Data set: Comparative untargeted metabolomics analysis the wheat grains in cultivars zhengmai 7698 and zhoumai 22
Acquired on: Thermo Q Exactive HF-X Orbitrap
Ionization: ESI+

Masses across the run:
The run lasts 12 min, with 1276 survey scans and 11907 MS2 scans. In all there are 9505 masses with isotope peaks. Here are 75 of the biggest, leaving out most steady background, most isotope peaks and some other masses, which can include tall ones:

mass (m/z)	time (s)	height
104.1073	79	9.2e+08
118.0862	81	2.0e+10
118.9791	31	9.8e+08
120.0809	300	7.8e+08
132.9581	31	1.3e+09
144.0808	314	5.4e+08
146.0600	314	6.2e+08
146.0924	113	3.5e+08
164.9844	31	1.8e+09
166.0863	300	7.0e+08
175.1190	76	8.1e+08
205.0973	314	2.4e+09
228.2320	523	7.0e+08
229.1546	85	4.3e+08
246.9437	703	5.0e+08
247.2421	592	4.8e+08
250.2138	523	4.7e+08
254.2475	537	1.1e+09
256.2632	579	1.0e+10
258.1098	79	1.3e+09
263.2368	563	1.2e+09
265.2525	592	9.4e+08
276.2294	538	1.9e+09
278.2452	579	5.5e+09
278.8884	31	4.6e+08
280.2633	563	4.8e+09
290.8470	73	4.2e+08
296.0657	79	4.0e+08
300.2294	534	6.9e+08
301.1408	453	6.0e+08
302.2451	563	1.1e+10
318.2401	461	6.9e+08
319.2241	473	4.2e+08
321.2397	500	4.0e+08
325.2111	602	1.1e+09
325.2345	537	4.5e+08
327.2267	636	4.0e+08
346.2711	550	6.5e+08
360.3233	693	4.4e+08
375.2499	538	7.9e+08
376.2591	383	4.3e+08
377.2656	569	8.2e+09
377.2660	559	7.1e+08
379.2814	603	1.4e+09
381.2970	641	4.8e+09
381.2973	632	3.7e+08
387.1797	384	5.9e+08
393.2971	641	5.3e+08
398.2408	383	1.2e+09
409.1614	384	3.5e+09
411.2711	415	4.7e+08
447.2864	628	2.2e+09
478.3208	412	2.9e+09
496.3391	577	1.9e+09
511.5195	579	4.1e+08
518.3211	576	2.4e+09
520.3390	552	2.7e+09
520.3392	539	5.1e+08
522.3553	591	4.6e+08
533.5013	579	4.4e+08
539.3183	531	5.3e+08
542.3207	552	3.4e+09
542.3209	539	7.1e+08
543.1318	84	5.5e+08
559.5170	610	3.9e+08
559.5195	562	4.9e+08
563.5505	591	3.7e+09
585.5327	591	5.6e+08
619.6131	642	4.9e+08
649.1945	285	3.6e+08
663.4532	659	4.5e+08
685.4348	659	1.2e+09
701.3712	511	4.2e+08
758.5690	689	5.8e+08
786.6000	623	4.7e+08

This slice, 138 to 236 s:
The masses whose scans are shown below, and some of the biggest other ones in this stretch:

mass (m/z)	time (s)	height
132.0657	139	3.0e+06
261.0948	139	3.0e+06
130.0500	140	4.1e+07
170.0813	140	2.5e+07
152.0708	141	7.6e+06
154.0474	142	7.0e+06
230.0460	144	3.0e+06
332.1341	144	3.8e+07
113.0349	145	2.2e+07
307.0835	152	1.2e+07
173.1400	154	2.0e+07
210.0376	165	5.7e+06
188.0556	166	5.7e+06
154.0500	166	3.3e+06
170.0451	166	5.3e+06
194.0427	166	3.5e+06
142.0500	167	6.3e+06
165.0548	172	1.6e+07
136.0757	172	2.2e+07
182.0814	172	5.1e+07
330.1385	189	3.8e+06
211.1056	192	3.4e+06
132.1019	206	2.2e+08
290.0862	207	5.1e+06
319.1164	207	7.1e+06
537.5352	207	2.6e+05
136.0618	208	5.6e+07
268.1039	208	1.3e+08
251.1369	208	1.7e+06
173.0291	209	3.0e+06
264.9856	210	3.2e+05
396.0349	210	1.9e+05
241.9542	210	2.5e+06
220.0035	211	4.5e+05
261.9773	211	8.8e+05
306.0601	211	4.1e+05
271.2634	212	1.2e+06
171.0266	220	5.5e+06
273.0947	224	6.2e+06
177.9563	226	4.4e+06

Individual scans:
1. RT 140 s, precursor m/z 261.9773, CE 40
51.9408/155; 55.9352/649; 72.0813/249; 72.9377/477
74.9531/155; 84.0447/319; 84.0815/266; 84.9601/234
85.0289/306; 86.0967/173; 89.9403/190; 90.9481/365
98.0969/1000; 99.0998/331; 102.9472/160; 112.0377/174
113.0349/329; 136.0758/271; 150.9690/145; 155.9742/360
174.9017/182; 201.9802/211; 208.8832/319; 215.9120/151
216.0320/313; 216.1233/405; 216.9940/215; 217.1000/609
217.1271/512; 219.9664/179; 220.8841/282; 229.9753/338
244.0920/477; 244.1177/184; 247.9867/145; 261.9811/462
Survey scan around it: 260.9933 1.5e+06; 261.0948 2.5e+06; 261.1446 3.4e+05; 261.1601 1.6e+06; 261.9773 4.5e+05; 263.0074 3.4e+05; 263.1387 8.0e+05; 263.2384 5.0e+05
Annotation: Reads as inorganic or metal-containing ion. A better scan would help confirm this. The spectrum may be mixed.

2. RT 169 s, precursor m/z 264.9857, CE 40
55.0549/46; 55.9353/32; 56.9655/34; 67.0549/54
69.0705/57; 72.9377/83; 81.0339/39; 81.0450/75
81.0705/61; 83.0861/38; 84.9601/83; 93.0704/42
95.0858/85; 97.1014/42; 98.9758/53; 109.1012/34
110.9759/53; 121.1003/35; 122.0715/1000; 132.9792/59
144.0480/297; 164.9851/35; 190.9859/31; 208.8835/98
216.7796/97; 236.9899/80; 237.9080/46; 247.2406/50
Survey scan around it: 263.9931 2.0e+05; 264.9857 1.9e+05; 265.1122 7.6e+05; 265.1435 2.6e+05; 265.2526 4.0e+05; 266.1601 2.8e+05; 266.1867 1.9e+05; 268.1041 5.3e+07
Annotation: Fragments with one fitting formula: 81.0450 C4H5N2+. No formula scored well. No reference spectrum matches. The spectrum may be mixed.

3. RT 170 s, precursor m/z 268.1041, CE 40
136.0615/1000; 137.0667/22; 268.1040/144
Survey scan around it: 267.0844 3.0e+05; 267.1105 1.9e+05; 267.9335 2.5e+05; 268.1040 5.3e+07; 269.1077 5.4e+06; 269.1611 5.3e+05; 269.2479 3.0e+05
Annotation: [M+H]+ of C10H13N5O4, probably Adenosine, Nc1ncnc2c1ncn2C1OC(CO)C(O)C1O.
Peak assignments:
268.1040 = C10H14N5O4+ (precursor)
136.0615 = C5H6N5+ protonated adenine
Candidates for C10H13N5O4 [M+H]+, with the chance of each:
0.75 Adenosine, Nc1ncnc2c1ncn2C1OC(CO)C(O)C1O
0.25 other

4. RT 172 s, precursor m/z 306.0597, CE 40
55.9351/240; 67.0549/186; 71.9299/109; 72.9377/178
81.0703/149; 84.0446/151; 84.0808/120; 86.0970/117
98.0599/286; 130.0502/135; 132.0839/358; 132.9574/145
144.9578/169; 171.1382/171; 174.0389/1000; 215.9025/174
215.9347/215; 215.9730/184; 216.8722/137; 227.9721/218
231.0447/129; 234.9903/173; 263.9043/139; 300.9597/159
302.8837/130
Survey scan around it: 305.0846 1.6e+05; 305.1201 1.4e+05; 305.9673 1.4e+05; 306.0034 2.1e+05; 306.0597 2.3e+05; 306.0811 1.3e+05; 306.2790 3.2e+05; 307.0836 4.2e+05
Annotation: Elutes with scan 3, and together they fit one molecule, C10H13N5O4, as [M+H]+ there and [M+K]+ here. The ion is then C10H13KN5O4+.

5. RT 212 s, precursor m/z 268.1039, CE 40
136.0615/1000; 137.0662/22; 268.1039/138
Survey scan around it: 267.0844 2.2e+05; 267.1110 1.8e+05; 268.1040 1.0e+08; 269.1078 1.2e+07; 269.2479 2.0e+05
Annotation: [M+H]+ of C10H13N5O4, probably Adenosine, Nc1ncnc2c1ncn2C1OC(CO)C(O)C1O.
Peak assignments:
268.1039 = C10H14N5O4+ (precursor)
136.0615 = C5H6N5+ protonated adenine
Candidates for C10H13N5O4 [M+H]+, with the chance of each:
0.75 Adenosine, Nc1ncnc2c1ncn2C1OC(CO)C(O)C1O
0.25 other

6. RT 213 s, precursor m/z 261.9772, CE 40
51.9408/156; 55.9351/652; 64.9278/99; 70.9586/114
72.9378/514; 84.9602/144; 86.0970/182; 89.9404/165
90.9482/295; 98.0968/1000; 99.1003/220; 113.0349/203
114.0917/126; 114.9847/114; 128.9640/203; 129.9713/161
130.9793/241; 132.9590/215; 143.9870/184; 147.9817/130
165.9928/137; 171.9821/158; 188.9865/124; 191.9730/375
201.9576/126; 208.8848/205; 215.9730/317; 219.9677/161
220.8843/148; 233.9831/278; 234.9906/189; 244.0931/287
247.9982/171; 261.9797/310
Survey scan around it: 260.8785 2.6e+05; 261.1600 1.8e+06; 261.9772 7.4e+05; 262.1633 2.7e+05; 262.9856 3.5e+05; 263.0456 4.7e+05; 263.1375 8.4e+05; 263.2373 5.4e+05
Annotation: Reads as inorganic or metal-containing ion.

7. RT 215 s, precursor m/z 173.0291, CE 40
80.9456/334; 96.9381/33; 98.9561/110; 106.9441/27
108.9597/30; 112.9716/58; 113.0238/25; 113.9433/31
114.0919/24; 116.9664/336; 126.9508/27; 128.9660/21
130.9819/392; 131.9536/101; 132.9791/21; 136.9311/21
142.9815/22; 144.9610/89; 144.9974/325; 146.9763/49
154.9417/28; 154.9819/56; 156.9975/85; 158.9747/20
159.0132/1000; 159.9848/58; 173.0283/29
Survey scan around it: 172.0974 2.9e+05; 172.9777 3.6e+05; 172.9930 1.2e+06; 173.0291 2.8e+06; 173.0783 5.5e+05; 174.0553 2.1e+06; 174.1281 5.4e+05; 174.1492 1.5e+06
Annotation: Reads as magnesium adduct ion (MgC4H6N4ONa+). The spectrum may be mixed.

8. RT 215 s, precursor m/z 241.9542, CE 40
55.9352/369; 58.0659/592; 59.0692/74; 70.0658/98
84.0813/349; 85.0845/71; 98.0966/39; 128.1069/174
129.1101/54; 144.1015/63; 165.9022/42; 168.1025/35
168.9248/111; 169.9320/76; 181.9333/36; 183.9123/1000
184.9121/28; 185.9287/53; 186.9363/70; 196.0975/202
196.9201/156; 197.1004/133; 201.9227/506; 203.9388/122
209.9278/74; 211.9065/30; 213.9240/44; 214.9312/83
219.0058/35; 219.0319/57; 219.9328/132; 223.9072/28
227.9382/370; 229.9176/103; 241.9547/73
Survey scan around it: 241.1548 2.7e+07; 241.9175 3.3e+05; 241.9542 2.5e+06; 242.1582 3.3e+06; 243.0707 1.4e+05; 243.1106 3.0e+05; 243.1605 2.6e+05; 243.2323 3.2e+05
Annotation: Reads as iron adduct ion (FeC4H10O6S+). The spectrum may be mixed.

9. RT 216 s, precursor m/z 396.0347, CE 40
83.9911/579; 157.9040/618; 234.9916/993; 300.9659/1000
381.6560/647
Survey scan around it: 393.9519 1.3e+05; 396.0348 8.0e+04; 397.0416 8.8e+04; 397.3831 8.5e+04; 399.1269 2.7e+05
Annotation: Reads as inorganic or metal-containing ion. A better scan would help confirm this.

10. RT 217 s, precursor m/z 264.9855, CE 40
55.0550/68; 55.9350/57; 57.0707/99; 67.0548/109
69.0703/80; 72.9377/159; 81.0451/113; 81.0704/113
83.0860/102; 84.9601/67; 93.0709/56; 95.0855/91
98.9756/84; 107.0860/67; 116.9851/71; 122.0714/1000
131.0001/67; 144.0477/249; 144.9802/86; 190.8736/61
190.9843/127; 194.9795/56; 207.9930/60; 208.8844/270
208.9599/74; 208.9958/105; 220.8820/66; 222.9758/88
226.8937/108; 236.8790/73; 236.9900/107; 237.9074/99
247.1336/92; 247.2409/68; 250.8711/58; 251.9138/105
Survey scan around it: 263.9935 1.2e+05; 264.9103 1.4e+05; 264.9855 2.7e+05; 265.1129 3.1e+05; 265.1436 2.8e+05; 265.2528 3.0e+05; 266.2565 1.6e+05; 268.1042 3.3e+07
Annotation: Fragments with one fitting formula: 81.0451 C4H5N2+, 57.0707 C4H9+, 55.0550 C4H7+. No formula scored well. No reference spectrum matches. The spectrum may be mixed.

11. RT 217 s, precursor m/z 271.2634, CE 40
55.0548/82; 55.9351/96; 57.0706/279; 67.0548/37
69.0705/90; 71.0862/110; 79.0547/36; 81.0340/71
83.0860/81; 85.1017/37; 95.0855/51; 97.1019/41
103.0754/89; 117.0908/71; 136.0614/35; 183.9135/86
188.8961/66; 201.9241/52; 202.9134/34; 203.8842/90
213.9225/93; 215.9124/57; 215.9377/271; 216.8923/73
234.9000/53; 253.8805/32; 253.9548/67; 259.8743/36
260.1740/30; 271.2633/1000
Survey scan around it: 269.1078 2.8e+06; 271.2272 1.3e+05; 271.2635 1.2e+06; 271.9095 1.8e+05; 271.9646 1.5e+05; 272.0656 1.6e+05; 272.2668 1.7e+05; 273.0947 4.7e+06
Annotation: The ion is C17H35O2+.

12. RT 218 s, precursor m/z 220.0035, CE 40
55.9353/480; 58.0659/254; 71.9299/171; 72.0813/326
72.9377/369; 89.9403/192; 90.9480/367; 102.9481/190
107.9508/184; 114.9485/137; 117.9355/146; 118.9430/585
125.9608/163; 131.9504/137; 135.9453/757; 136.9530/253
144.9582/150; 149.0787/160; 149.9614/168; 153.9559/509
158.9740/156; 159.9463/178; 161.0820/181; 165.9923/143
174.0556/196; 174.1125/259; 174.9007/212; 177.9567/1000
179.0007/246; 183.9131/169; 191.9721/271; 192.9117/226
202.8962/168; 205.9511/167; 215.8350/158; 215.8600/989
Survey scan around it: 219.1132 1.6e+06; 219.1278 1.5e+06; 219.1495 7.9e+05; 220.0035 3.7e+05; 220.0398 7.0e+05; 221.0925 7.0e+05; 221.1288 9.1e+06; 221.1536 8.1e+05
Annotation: Reads as inorganic or metal-containing ion. The spectrum may be mixed.

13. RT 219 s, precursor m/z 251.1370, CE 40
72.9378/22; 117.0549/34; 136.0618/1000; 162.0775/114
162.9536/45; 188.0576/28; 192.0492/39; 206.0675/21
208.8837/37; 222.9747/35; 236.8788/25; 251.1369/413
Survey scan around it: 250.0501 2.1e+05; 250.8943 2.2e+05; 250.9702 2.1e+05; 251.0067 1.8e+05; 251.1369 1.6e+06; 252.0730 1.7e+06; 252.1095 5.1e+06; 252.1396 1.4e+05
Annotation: The ion is C11H20N2NaO3+. Another ion of the same compound would help confirm this.

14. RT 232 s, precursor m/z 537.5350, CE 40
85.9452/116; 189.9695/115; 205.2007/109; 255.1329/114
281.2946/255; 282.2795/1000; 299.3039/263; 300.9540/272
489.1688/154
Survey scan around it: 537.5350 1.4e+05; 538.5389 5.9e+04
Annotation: Tentative composition C34H69N2O2+. A better scan would help confirm this.

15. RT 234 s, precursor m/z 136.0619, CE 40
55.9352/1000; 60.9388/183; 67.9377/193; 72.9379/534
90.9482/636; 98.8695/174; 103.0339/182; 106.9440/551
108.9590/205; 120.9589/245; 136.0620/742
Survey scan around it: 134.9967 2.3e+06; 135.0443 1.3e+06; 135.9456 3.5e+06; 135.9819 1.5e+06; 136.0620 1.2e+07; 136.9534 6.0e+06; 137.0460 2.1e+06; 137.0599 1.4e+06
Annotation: This mass peaks at the same time as that of scan 3, which has this ion among its fragments, so it may be a piece broken off in the ion source. Without that clue: Tentative composition C5H6N5+. May be an in-source fragment. Much of the strong signal is not assigned to this ion.

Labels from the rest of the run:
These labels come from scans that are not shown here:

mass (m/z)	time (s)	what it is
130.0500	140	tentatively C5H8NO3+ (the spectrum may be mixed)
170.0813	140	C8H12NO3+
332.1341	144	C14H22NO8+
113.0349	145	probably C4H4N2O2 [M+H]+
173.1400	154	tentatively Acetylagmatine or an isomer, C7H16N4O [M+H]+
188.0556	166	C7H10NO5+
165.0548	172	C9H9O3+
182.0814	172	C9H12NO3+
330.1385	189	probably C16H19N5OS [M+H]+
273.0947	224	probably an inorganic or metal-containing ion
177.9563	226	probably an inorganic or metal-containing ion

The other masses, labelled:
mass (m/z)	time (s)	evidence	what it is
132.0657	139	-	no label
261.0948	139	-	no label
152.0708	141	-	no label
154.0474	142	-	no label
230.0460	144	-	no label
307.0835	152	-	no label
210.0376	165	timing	probably [M+Na]+ of the molecule that gives 188.0556 (C7H9NO5)
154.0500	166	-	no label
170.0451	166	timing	probably [M+H-H2O]+ of the molecule that gives 188.0556 (C7H9NO5)
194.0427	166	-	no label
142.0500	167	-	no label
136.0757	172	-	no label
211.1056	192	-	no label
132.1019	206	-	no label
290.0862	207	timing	probably [M+Na]+ of the molecule that gives 268.1039 (likely Adenosine)
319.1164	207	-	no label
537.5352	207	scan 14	tentatively C34H69N2O2+
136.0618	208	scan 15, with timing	C5H6N5+, probably an in-source fragment of the molecule that gives 268.1039 (likely Adenosine)
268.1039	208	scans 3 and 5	likely Adenosine, C10H13N5O4 [M+H]+
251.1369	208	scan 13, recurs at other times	probably C11H20N2NaO3+ (perhaps background, or a peak's tail)
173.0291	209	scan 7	probably a magnesium adduct ion
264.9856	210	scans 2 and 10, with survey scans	probably an isotope peak of 262.9854
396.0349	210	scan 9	probably an inorganic or metal-containing ion
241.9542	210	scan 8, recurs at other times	probably an iron adduct ion (perhaps background, or a peak's tail)
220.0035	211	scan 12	probably an inorganic or metal-containing ion
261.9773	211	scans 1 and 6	probably an inorganic or metal-containing ion
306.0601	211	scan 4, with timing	probably [M+K]+ of the molecule that gives 268.1039 (likely Adenosine)
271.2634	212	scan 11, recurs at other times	probably C17H35O2+ (perhaps background, or a peak's tail)
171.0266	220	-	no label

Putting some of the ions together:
- At 166 s, 3 masses probably come from one molecule, C7H9NO5: 188.0556 [M+H]+, 210.0376 [M+Na]+ and 170.0451 [M+H-H2O]+.
- At 208 s, 4 masses probably come from one molecule, likely Adenosine (C10H13N5O4): 268.1039 [M+H]+, 290.0862 [M+Na]+, 306.0601 [M+K]+ and 136.0618 fragment.